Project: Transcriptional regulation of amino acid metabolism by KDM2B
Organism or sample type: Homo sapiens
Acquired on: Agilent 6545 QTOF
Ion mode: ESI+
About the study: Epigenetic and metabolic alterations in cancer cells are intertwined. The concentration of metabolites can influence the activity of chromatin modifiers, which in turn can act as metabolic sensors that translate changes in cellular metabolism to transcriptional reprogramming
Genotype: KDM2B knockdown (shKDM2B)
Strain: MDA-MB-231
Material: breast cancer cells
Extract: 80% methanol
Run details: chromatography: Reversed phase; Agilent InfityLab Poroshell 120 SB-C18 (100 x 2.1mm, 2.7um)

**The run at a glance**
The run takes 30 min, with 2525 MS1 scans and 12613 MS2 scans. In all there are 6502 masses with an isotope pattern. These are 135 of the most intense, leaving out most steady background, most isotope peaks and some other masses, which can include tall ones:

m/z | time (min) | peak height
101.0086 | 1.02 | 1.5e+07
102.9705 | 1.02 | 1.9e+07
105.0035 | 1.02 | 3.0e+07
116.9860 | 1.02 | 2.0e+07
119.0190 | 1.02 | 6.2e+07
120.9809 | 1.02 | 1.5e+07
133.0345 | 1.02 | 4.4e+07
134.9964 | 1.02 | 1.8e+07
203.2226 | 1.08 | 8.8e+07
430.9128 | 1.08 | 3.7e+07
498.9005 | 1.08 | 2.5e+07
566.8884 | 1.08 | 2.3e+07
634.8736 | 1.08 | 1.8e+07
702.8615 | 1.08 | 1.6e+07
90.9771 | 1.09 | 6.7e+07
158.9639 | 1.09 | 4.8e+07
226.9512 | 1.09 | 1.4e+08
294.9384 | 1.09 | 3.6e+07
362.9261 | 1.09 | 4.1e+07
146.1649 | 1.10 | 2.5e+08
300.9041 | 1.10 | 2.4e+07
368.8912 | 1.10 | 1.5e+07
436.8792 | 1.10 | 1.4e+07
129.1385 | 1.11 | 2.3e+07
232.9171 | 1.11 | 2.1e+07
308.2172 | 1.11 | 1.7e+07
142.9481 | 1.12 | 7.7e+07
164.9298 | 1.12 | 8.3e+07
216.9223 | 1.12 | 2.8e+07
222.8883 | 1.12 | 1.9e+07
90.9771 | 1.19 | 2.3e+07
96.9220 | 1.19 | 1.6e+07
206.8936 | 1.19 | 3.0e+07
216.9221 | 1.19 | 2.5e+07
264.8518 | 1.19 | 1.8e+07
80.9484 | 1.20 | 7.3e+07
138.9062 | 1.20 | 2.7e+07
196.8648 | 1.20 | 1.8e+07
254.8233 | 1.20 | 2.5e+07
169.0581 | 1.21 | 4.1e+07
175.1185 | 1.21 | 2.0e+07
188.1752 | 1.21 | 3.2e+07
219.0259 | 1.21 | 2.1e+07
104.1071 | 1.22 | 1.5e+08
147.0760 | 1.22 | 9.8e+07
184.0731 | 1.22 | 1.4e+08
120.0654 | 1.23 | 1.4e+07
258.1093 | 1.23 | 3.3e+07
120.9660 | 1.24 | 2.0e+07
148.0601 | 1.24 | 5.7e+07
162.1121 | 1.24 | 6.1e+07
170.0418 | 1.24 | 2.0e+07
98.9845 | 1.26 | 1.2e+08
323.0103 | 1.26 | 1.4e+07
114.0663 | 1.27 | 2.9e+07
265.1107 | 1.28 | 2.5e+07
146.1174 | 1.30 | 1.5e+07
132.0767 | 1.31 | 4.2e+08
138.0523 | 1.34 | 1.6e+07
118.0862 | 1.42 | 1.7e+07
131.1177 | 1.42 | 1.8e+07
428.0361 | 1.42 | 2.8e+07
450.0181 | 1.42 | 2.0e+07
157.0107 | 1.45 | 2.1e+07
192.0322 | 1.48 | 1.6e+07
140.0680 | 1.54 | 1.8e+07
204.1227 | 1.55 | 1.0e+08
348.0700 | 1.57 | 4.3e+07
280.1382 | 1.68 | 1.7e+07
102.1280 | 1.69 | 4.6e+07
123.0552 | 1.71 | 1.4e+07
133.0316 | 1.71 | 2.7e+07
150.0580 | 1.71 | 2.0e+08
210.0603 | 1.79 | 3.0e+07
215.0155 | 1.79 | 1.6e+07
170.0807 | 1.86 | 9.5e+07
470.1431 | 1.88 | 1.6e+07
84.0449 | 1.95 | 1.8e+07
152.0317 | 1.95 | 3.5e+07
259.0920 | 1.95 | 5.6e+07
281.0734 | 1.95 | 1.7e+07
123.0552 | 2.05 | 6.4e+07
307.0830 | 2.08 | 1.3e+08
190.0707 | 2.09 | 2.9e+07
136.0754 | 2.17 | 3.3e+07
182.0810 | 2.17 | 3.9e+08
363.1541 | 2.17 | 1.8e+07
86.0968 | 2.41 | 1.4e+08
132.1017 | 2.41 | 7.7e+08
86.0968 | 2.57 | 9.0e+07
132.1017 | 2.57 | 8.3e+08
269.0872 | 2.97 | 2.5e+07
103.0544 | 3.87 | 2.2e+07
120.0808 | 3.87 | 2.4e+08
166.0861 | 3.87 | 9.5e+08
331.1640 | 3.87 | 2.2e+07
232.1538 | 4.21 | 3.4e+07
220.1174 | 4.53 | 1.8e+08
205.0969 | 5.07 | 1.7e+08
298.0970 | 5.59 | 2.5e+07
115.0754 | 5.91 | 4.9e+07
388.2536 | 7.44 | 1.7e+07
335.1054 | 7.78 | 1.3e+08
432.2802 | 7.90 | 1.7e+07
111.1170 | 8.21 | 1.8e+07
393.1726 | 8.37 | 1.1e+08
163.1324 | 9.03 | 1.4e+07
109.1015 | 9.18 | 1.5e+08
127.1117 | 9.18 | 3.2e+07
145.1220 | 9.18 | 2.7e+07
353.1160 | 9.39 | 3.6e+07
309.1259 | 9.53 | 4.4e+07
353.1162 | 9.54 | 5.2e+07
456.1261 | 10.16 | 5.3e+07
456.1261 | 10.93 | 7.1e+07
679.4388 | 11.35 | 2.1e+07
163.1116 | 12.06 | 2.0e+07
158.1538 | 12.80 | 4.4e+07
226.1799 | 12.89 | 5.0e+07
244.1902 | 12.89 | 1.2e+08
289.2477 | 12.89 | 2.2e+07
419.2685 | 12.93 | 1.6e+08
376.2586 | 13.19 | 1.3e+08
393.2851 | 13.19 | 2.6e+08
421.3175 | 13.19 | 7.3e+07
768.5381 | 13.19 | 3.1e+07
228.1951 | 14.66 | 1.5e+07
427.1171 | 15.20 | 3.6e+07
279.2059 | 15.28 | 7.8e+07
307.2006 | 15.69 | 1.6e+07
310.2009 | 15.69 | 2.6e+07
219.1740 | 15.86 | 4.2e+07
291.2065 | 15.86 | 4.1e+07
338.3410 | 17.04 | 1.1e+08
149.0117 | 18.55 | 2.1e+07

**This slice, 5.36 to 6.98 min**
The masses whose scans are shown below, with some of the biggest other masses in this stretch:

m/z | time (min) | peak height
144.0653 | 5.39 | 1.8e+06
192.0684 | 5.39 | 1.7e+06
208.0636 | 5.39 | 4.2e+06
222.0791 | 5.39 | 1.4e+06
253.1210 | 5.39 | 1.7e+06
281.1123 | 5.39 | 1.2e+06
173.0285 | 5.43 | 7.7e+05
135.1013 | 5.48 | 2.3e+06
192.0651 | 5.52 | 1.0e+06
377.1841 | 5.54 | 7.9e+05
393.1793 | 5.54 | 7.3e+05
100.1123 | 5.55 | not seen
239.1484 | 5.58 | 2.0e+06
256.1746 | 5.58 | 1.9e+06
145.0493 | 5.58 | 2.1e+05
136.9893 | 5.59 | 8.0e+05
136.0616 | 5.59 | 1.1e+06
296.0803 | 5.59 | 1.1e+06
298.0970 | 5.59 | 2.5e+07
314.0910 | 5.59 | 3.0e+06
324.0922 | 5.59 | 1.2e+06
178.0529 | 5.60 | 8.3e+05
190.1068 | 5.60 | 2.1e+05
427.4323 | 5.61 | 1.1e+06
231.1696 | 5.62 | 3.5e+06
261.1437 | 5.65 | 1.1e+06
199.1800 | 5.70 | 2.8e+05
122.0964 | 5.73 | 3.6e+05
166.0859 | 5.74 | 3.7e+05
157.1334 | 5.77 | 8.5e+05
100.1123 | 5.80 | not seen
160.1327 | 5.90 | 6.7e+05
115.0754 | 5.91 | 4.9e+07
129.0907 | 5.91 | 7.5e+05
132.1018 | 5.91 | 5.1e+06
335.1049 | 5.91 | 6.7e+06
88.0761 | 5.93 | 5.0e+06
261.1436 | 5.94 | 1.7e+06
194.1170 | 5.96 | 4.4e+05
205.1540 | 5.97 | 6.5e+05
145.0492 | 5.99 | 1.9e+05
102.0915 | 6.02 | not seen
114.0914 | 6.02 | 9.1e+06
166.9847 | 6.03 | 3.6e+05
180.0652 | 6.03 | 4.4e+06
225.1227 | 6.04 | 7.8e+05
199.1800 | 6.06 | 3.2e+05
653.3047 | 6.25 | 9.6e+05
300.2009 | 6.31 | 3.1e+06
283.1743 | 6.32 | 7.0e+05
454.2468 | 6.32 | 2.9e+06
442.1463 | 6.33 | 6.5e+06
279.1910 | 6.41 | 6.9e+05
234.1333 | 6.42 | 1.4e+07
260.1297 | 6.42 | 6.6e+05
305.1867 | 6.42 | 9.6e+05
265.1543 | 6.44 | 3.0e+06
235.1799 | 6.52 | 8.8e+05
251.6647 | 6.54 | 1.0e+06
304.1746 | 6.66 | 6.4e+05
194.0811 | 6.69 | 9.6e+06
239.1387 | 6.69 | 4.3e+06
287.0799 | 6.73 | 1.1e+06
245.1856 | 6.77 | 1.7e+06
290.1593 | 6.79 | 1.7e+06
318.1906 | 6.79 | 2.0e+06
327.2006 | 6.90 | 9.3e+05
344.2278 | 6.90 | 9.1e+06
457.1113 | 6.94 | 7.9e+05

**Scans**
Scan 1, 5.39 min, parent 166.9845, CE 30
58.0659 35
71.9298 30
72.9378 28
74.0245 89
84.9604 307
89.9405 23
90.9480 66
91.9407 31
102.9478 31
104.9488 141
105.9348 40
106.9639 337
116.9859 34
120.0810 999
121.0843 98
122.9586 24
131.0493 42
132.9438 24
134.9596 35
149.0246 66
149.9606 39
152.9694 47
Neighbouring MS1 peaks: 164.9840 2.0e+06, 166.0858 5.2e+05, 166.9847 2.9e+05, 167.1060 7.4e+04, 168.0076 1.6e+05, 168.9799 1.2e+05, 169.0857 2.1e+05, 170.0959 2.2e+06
Reads as inorganic or metal-containing ion.

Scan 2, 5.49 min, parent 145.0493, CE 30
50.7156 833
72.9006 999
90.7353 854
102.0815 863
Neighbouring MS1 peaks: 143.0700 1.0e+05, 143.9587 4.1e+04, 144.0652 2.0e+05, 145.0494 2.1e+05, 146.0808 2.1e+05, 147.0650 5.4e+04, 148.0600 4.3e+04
The ion is C6H9O4+. This scan alone may not settle the call. Some main peaks are unassigned, so the spectrum may be mixed.

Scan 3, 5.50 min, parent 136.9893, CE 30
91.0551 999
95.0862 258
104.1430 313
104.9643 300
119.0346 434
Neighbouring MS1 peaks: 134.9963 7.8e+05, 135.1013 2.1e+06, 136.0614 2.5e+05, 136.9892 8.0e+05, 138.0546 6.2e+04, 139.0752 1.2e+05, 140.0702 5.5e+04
Probably not a sample metabolite as such: iron adduct ion, FeC2H9O3+. This scan alone may not settle the call.

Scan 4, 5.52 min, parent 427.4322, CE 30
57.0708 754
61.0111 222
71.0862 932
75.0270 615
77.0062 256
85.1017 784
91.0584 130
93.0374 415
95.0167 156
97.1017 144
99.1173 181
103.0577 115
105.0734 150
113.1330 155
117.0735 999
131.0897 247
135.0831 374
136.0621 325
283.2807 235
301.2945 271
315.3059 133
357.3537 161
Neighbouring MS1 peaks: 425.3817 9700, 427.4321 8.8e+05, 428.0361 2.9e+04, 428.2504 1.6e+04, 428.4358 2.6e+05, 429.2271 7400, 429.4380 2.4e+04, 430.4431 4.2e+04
Small ions: 136.0621 C5H6N5+, 113.1330 C8H17+, 99.1173 C7H15+, 97.1017 C7H13+, 85.1017 C6H13+, 71.0862 C5H11+. Often a marker: 136.0621 (protonated adenine); isomers are possible. Formula candidates: C28H59S+, score 0.11.

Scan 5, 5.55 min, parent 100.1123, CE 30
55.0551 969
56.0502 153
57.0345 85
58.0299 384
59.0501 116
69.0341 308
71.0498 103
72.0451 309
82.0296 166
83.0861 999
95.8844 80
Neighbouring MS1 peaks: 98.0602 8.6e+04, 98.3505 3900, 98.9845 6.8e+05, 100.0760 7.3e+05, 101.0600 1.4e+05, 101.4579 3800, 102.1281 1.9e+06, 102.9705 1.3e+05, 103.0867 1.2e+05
Likely formula C6H13N ([M+H]+, ion C6H14N+).
Structure candidates for C6H13N [M+H]+, most likely first: Cyclohexylamine, NC1CCCCC1 (27%) | not listed (73%)
Peaks: 55.0551: C4H7+ (C2H7N lost) | 56.0502: C3H6N+ (C3H8 lost) | 83.0861: C6H11+ (NH3 lost)

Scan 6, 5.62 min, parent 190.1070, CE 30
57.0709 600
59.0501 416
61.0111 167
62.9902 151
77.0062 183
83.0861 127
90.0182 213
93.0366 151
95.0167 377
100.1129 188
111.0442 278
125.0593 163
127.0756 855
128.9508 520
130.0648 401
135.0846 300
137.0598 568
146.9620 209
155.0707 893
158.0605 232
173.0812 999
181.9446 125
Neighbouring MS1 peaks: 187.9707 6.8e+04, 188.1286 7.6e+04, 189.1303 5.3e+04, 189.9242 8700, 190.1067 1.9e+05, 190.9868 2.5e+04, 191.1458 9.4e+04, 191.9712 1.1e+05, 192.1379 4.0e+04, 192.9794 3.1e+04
The ion is C8H16NO4+.
Peaks: 57.0709: C4H9+ (C4H7NO4 lost) | 59.0501: C3H7O+ (C5H9NO3 lost) | 83.0861: C6H11+ (C2H5NO4 lost) | 111.0442: C6H7O2+ | 125.0593: C7H9O2+ | 127.0756: C7H11O2+ (CH5NO2 lost) | 137.0598: C8H9O2+ (2 H2O + NH3 lost) | 155.0707: C8H11O3+ (H2O + NH3 lost) | 173.0812: C8H13O4+ (NH3 lost)

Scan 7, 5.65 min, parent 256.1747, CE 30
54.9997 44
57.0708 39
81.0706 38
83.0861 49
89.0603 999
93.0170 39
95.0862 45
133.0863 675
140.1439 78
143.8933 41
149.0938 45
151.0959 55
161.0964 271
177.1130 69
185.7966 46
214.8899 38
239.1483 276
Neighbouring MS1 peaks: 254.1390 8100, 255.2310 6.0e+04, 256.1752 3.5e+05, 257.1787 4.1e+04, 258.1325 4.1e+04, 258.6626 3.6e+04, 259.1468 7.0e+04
Tentatively pentaethylene glycol, OCCOCCOCCOCCOCCO (C10H22O6, [M+NH4]+). Class: Organooxygen compounds.
Structure candidates for C10H22O6 [M+NH4]+, most likely first: pentaethylene glycol, OCCOCCOCCOCCOCCO (65%) | not listed (35%)
Peaks: 83.0861: C6H11+ | 89.0603: C4H9O2+ | 95.0862: C7H11+ | 133.0863: C6H13O3+ | 177.1130: C8H17O4+

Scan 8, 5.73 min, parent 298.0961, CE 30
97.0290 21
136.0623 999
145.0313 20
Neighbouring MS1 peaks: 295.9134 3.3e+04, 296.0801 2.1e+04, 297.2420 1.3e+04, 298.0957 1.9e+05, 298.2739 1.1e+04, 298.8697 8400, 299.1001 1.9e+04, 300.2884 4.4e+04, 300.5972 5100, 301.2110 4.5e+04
Best structure, with high confidence: 5'-methylthioadenosine, CSCC1OC(n2cnc3c(N)ncnc32)C(O)C1O (C11H15N5O3S, [M+H]+). Class: 5'-deoxyribonucleosides.
Structure candidates for C11H15N5O3S [M+H]+, most likely first: 5'-methylthioadenosine, CSCC1OC(n2cnc3c(N)ncnc32)C(O)C1O (95%) | not listed (5%)
Peaks: 136.0623: C5H6N5+ protonated adenine

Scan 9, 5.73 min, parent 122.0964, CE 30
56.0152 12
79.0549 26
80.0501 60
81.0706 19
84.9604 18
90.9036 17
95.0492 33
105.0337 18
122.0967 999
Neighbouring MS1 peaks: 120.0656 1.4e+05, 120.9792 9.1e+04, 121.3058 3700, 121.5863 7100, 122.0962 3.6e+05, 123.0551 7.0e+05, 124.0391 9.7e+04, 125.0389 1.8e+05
The ion is C8H12N+.
Peaks: 79.0549: C6H7+ (C2H5N lost) | 80.0501: C5H6N+ (C3H6 lost) | 81.0706: C6H9+ (C2H3N lost) | 122.0967: C8H12N+ (precursor)

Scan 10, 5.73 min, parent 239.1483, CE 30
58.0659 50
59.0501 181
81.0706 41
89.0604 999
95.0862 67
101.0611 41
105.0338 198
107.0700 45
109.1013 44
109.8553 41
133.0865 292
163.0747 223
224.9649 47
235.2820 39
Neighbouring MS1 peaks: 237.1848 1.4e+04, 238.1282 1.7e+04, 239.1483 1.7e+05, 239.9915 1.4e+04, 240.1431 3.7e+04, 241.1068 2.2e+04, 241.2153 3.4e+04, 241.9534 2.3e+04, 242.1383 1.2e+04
Appears at about the same time as scan 7, and the two masses fit one molecule, C10H22O6, as [M+NH4]+ there and [M+H]+ here. Tentatively pentaethylene glycol, OCCOCCOCCOCCOCCO (C10H22O6, [M+H]+). Class: Organooxygen compounds.
Structure candidates for C10H22O6 [M+H]+, most likely first: pentaethylene glycol, OCCOCCOCCOCCOCCO (64%) | not listed (36%)
Peaks: 59.0501: C3H7O+ (C7H16O5 lost) | 81.0706: C6H9+ | 89.0604: C4H9O2+ (C6H14O4 lost) | 95.0862: C7H11+ | 105.0338: C7H5O+ | 107.0700: C4H11O3+ (C6H12O3 lost) | 109.1013: C8H13+ | 133.0865: C6H13O3+ (C4H10O3 lost)

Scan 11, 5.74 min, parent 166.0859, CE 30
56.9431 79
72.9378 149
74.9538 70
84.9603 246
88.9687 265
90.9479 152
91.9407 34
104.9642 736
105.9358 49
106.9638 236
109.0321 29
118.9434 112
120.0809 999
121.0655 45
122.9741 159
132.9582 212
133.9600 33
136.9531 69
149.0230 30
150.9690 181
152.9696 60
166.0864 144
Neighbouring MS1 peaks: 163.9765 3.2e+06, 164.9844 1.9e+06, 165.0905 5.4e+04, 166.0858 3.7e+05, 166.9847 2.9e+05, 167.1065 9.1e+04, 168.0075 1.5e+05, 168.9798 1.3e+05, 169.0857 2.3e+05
Likely Phenylalanine, NC(Cc1ccccc1)C(=O)O (C9H11NO2, [M+H]+). Some main peaks are unassigned, so the spectrum may be mixed.

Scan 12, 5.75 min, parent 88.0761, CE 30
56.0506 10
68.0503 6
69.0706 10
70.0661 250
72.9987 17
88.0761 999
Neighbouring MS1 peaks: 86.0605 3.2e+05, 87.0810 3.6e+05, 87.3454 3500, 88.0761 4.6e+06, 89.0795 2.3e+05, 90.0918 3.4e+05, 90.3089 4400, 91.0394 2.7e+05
The ion is C4H10NO+.
Structure candidates, most likely first: Diethanolamine, OCCNCCO as [M+H-H2O]+ (28%) | 1,2-dimethylaziridin-2-ol, CN1CC1(C)O as [M+H]+ (5%) | 2-(1-Aziridinyl)ethanol, OCCN1CC1 as [M+H]+ (4%) | not listed (63%)
Peaks: 70.0661: C4H8N+ (H2O lost) | 88.0761: C4H10NO+ (precursor)

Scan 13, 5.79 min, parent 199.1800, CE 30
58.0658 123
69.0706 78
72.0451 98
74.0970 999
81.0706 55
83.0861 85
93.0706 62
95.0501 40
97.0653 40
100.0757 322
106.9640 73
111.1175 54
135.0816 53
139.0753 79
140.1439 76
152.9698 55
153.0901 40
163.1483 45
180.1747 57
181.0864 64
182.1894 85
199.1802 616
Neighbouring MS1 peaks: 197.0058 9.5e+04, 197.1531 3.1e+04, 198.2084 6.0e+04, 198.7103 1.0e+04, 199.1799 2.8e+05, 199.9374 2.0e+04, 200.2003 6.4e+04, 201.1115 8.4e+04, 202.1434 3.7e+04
Likely formula C11H22N2O ([M+H]+, ion C11H23N2O+). Class: Organic carbonic acids and derivatives.
Structure candidates for C11H22N2O [M+H]+, most likely first: 3-cyclohexyl-1,1-diethylurea, CCN(CC)C(=O)NC1CCCCC1 (16%) | not listed (84%)
Peaks: 58.0658: C3H8N+ (C8H15NO lost) | 69.0706: C5H9+ (C6H14N2O lost) | 72.0451: C3H6NO+ (C8H17N lost) | 74.0970: C4H12N+ (C7H11NO lost) | 81.0706: C6H9+ (C5H14N2O lost) | 83.0861: C6H11+ (C5H12N2O lost) | 93.0706: C7H9+ | 97.0653: C6H9O+ (C5H14N2 lost) | 100.0757: C5H10NO+ (C6H13N lost) | 111.1175: C8H15+ (C3H8N2O lost) | 140.1439: C9H18N+ (C2H5NO lost) | 199.1802: C11H23N2O+ (precursor)

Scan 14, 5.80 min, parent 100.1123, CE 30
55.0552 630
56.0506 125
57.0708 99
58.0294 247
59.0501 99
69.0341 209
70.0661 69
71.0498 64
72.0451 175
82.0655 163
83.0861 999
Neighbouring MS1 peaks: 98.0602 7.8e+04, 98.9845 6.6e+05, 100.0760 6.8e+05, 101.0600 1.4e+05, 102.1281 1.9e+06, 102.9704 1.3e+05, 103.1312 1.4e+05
Likely formula C6H13N ([M+H]+, ion C6H14N+).
Structure candidates for C6H13N [M+H]+, most likely first: Cyclohexylamine, NC1CCCCC1 (27%) | not listed (73%)
Peaks: 55.0552: C4H7+ (C2H7N lost) | 56.0506: C3H6N+ (C3H8 lost) | 57.0708: C4H9+ (C2H5N lost) | 70.0661: C4H8N+ (C2H6 lost) | 83.0861: C6H11+ (NH3 lost)

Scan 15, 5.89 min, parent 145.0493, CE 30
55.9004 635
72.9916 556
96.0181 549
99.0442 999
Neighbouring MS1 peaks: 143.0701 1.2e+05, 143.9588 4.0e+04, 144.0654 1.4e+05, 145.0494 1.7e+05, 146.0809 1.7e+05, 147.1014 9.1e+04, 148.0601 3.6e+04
The ion is C6H9O4+.
Peaks: 72.9916: C2HO3+ (C4H8O lost) | 99.0442: C5H7O2+ (CH2O2 lost)

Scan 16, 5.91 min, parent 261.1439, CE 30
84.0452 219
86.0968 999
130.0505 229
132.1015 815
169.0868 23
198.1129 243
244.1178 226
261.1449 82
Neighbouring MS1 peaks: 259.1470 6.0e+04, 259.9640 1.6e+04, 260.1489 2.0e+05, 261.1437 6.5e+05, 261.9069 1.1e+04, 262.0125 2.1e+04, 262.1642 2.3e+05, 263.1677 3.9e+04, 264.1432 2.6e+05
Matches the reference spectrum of gamma-Glutamylleucine. Formula C11H20N2O5, ion [M+H]+, structure CC(C)CC(N=C(O)CCC(N)C(=O)O)C(=O)O. Regioisomers cannot be ruled out by MS2. (Carboxylic acids and derivatives).
Peaks: 84.0452: C4H6NO+ (C7H15NO4 lost) | 86.0968: C5H12N+ (C6H9NO5 lost) | 130.0505: C5H8NO3+ (C6H13NO2 lost) | 132.1015: C6H14NO2+ (C5H7NO3 lost) | 169.0868: C9H13O3+ (C2H8N2O2 lost) | 198.1129: C10H16NO3+ (CH5NO2 lost) | 244.1178: C11H18NO5+ (NH3 lost) | 261.1449: C11H21N2O5+ (precursor)

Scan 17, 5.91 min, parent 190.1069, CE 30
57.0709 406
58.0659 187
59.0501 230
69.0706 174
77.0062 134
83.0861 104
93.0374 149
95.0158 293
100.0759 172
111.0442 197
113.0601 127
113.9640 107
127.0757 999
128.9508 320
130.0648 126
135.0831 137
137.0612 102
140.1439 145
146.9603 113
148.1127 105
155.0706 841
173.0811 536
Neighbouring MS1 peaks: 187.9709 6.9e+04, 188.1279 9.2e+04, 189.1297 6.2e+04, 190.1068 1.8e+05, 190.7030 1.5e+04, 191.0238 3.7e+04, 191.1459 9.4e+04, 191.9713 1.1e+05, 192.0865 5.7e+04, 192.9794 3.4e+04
Likely formula C8H12O4 ([M+NH4]+, ion C8H16NO4+).
Peaks: 57.0709: C4H9+ (C4H7NO4 lost) | 59.0501: C3H7O+ (C5H9NO3 lost) | 69.0706: C5H9+ (C3H7NO4 lost) | 83.0861: C6H11+ (C2H5NO4 lost) | 111.0442: C6H7O2+ | 113.0601: C6H9O2+ (C2H7NO2 lost) | 127.0757: C7H11O2+ (CH5NO2 lost) | 155.0706: C8H11O3+ (H2O + NH3 lost) | 173.0811: C8H13O4+ (NH3 lost)

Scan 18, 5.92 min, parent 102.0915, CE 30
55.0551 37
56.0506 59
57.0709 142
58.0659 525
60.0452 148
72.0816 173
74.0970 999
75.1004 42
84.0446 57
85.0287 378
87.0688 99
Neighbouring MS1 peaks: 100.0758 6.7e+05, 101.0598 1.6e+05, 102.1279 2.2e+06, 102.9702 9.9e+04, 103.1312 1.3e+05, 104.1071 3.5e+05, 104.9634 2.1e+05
The ion is C5H12NO+.
Peaks: 56.0506: C3H6N+ (C2H6O lost) | 57.0709: C4H9+ (CH3NO lost) | 58.0659: C3H8N+ (C2H4O lost) | 60.0452: C2H6NO+ (C3H6 lost) | 72.0816: C4H10N+ (CH2O lost) | 74.0970: C4H12N+ (CO lost)

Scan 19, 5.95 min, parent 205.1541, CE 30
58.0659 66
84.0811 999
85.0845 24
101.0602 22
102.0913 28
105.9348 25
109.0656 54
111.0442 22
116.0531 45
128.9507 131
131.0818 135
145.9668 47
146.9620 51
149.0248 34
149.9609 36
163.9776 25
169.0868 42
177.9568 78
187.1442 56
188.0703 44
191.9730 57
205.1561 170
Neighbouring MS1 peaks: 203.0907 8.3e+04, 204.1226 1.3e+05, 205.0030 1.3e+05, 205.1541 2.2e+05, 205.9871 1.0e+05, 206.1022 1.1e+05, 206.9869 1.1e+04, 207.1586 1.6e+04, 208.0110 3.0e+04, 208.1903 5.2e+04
Likely formula C9H20N2O3 ([M+H]+, ion C9H21N2O3+).
Peaks: 58.0659: C3H8N+ (C6H13NO3 lost) | 84.0811: C5H10N+ (C4H11NO3 lost) | 109.0656: C7H9O+ | 131.0818: C5H11N2O2+ (C4H10O lost) | 187.1442: C9H19N2O2+ (H2O lost) | 205.1561: C9H21N2O3+ (precursor)

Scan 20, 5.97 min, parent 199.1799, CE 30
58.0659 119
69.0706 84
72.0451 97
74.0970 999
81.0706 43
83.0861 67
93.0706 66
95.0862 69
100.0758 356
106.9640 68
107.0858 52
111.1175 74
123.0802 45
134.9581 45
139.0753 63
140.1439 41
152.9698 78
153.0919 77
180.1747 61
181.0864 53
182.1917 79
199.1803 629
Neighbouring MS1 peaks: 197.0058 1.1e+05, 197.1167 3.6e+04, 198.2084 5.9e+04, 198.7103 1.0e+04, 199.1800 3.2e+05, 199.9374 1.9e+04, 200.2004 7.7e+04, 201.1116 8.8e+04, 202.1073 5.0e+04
Likely formula C11H22N2O ([M+H]+, ion C11H23N2O+). Class: Organic carbonic acids and derivatives.
Structure candidates for C11H22N2O [M+H]+, most likely first: 3-cyclohexyl-1,1-diethylurea, CCN(CC)C(=O)NC1CCCCC1 (16%) | not listed (84%)
Peaks: 58.0659: C3H8N+ (C8H15NO lost) | 69.0706: C5H9+ (C6H14N2O lost) | 72.0451: C3H6NO+ (C8H17N lost) | 74.0970: C4H12N+ (C7H11NO lost) | 81.0706: C6H9+ (C5H14N2O lost) | 83.0861: C6H11+ (C5H12N2O lost) | 93.0706: C7H9+ | 95.0862: C7H11+ (C4H12N2O lost) | 100.0758: C5H10NO+ (C6H13N lost) | 107.0858: C8H11+ | 111.1175: C8H15+ (C3H8N2O lost) | 140.1439: C9H18N+ (C2H5NO lost) | 199.1803: C11H23N2O+ (precursor)

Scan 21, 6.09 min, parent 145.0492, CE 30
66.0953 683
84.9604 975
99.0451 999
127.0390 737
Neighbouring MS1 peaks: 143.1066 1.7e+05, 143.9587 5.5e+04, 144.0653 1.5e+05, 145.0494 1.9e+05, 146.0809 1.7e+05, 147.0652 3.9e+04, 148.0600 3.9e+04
The ion is C6H9O4+.
Peaks: 99.0451: C5H7O2+ (CH2O2 lost) | 127.0390: C6H7O3+ (H2O lost)

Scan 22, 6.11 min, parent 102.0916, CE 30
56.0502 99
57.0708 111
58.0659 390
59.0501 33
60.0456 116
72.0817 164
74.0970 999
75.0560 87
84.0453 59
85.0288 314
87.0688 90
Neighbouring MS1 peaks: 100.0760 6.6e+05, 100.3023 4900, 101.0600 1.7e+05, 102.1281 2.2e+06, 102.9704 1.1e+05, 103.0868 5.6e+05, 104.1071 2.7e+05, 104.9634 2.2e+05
The ion is C5H12NO+.
Peaks: 56.0502: C3H6N+ (C2H6O lost) | 57.0708: C4H9+ (CH3NO lost) | 58.0659: C3H8N+ (C2H4O lost) | 60.0456: C2H6NO+ (C3H6 lost) | 72.0817: C4H10N+ (CH2O lost) | 74.0970: C4H12N+ (CO lost)

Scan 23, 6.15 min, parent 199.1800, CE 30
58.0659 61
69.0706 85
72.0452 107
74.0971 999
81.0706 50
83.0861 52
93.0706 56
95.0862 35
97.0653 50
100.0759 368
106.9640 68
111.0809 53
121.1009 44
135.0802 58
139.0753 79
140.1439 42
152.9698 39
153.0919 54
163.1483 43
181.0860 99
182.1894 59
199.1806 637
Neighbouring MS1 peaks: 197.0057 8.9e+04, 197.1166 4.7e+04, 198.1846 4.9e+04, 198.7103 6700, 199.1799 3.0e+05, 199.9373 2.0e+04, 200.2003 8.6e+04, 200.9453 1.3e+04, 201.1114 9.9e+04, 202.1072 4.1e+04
Likely formula C11H22N2O ([M+H]+, ion C11H23N2O+). Class: Organic carbonic acids and derivatives.
Structure candidates for C11H22N2O [M+H]+, most likely first: 3-cyclohexyl-1,1-diethylurea, CCN(CC)C(=O)NC1CCCCC1 (42%) | 3-(cyclopentylmethyl)-1,1-diethylurea, CCN(CC)C(=O)NCC1CCCC1 (6%) | not listed (52%)
Peaks: 58.0659: C3H8N+ (C8H15NO lost) | 69.0706: C5H9+ (C6H14N2O lost) | 72.0452: C3H6NO+ (C8H17N lost) | 74.0971: C4H12N+ (C7H11NO lost) | 81.0706: C6H9+ (C5H14N2O lost) | 83.0861: C6H11+ (C5H12N2O lost) | 93.0706: C7H9+ | 97.0653: C6H9O+ (C5H14N2 lost) | 100.0759: C5H10NO+ (C6H13N lost) | 111.0809: C7H11O+ (C4H12N2 lost) | 121.1009: C9H13+ | 140.1439: C9H18N+ (C2H5NO lost) | 199.1806: C11H23N2O+ (precursor)

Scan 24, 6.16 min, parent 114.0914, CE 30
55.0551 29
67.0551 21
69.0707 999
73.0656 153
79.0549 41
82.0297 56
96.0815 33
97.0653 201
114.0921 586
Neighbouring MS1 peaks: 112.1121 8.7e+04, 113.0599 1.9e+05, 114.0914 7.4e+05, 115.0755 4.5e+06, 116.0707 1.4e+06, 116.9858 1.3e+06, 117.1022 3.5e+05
The ion is C6H12NO+.
Peaks: 69.0707: C5H9+ (CH3NO lost) | 73.0656: C4H9O+ (C2H3N lost) | 79.0549: C6H7+ (H2O + NH3 lost) | 97.0653: C6H9O+ (NH3 lost) | 114.0921: C6H12NO+ (precursor)

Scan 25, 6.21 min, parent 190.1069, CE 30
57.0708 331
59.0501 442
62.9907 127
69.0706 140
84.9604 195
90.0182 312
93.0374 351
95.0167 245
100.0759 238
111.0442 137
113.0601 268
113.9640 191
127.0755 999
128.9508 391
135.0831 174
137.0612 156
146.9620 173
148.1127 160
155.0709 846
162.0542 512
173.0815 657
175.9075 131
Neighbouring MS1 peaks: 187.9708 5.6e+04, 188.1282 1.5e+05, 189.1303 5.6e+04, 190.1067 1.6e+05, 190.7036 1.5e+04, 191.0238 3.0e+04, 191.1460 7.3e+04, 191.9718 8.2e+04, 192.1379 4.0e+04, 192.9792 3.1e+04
The ion is C8H16NO4+.
Peaks: 57.0708: C4H9+ (C4H7NO4 lost) | 59.0501: C3H7O+ (C5H9NO3 lost) | 69.0706: C5H9+ (C3H7NO4 lost) | 111.0442: C6H7O2+ | 113.0601: C6H9O2+ (C2H7NO2 lost) | 127.0755: C7H11O2+ (CH5NO2 lost) | 155.0709: C8H11O3+ (H2O + NH3 lost) | 173.0815: C8H13O4+ (NH3 lost)

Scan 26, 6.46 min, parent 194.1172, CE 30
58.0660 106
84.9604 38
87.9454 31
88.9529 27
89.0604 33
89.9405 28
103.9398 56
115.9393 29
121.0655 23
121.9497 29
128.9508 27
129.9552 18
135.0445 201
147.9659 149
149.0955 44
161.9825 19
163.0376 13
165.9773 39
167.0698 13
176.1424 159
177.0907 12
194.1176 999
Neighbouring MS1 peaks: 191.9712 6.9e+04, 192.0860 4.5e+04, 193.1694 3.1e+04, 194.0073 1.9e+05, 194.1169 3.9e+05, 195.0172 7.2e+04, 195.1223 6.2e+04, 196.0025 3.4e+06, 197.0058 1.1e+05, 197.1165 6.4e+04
Tentative composition C11H16NO2+. This scan alone may not settle the call.

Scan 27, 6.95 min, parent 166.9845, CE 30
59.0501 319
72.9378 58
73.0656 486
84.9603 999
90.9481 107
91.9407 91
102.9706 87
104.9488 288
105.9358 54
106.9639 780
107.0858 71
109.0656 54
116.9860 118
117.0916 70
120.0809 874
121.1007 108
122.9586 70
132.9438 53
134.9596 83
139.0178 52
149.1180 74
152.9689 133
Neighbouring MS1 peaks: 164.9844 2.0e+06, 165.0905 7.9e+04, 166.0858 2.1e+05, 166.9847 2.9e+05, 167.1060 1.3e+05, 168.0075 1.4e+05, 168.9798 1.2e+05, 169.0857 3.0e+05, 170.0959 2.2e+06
Reads as inorganic or metal-containing ion.

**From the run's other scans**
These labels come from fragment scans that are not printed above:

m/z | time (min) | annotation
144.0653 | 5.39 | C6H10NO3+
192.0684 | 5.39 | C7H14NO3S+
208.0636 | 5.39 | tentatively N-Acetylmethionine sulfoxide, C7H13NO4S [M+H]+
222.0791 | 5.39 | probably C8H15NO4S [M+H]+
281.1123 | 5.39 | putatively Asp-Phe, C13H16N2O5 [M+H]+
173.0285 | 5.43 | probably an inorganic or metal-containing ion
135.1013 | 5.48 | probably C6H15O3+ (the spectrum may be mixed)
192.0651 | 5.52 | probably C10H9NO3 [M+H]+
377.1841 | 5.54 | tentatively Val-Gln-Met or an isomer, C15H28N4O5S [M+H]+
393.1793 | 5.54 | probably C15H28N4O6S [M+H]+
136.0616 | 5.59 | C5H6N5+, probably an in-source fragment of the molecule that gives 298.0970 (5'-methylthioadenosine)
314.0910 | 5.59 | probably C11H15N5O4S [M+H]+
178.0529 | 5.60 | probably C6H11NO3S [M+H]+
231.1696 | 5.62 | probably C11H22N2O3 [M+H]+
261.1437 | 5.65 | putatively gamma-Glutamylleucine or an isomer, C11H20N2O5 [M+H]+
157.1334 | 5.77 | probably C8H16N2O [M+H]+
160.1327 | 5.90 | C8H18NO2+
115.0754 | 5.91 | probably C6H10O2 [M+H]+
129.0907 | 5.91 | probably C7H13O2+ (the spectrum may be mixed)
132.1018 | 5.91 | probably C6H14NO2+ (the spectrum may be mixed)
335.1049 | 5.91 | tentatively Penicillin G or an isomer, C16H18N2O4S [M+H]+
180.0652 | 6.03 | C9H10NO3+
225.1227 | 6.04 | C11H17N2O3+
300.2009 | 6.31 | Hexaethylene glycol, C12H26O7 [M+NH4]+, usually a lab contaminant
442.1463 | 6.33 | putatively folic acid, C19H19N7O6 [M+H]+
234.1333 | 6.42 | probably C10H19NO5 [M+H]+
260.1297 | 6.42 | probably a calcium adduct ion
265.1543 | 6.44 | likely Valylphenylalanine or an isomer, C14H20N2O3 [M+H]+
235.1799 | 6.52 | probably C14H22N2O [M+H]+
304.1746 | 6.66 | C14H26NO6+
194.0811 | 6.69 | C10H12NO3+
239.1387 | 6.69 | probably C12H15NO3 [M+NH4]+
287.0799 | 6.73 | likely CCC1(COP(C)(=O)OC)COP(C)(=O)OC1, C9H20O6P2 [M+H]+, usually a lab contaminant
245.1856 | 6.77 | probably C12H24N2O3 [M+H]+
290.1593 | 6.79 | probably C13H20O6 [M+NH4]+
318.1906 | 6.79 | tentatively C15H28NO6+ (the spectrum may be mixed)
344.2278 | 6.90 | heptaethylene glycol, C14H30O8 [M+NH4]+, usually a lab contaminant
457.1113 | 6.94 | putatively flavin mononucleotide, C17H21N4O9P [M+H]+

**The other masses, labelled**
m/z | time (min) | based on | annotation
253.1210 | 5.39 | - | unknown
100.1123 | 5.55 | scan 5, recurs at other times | probably C6H13N [M+H]+ (not in the survey scan, so doubtful) (perhaps background, or a peak's tail)
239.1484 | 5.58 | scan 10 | tentatively pentaethylene glycol, C10H22O6 [M+H]+, usually a lab contaminant
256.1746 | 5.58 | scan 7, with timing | probably [M+NH4]+ of the molecule that gives 239.1484 (tentatively pentaethylene glycol), usually a lab contaminant
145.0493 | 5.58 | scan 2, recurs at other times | probably C6H9O4+ (the spectrum may be mixed) (perhaps background, or a peak's tail)
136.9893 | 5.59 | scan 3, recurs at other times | probably an iron adduct ion (perhaps background, or a peak's tail)
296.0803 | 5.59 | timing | probably [M+H-H2O]+ of the molecule that gives 314.0910 (C11H15N5O4S)
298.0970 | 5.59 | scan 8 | 5'-methylthioadenosine, C11H15N5O3S [M+H]+
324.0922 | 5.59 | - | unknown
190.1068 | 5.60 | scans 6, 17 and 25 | probably C8H12O4 [M+NH4]+
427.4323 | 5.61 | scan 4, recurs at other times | unknown (perhaps background, or a peak's tail)
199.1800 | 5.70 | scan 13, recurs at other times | probably C11H22N2O [M+H]+ (perhaps background, or a peak's tail)
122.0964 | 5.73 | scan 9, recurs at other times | C8H12N+ (perhaps background, or a peak's tail)
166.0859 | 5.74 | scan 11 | likely Phenylalanine, C9H11NO2 [M+H]+ (the spectrum may be mixed)
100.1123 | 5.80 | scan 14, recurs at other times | probably C6H13N [M+H]+ (not in the survey scan, so doubtful) (perhaps background, or a peak's tail)
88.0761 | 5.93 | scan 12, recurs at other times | C4H10NO+ (perhaps background, or a peak's tail)
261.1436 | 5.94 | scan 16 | putatively gamma-Glutamylleucine or an isomer, C11H20N2O5 [M+H]+
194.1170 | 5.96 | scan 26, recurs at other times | tentatively C11H16NO2+ (perhaps background, or a peak's tail)
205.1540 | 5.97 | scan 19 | probably C9H20N2O3 [M+H]+
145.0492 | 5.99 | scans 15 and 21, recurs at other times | C6H9O4+ (perhaps background, or a peak's tail)
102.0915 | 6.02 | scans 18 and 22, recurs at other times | C5H12NO+ (not in the survey scan, so doubtful) (perhaps background, or a peak's tail)
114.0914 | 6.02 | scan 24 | C6H12NO+
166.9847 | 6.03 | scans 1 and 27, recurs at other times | probably an inorganic or metal-containing ion (perhaps background, or a peak's tail)
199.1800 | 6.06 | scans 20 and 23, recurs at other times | probably C11H22N2O [M+H]+ (perhaps background, or a peak's tail)
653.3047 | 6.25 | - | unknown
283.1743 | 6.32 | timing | probably [M+H]+ of the molecule that gives 300.2009 (Hexaethylene glycol), usually a lab contaminant
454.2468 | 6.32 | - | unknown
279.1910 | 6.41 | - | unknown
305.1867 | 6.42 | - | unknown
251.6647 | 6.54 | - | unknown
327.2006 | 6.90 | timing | probably [M+H]+ of the molecule that gives 344.2278 (heptaethylene glycol), usually a lab contaminant

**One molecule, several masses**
- At 5.58 min, 2 masses probably come from one molecule, tentatively pentaethylene glycol (C10H22O6), usually a lab contaminant: 239.1484 [M+H]+ and 256.1746 [M+NH4]+.
- At 5.59 min, 2 masses probably come from one molecule, 5'-methylthioadenosine (C11H15N5O3S): 298.0970 [M+H]+ and 136.0616 fragment.
- At 5.59 min, 2 masses probably come from one molecule, C11H15N5O4S: 314.0910 [M+H]+ and 296.0803 [M+H-H2O]+.
- At 6.31 min, 2 masses probably come from one molecule, Hexaethylene glycol (C12H26O7), usually a lab contaminant: 300.2009 [M+NH4]+ and 283.1743 [M+H]+.
- At 6.90 min, 2 masses probably come from one molecule, heptaethylene glycol (C14H30O8), usually a lab contaminant: 344.2278 [M+NH4]+ and 327.2006 [M+H]+.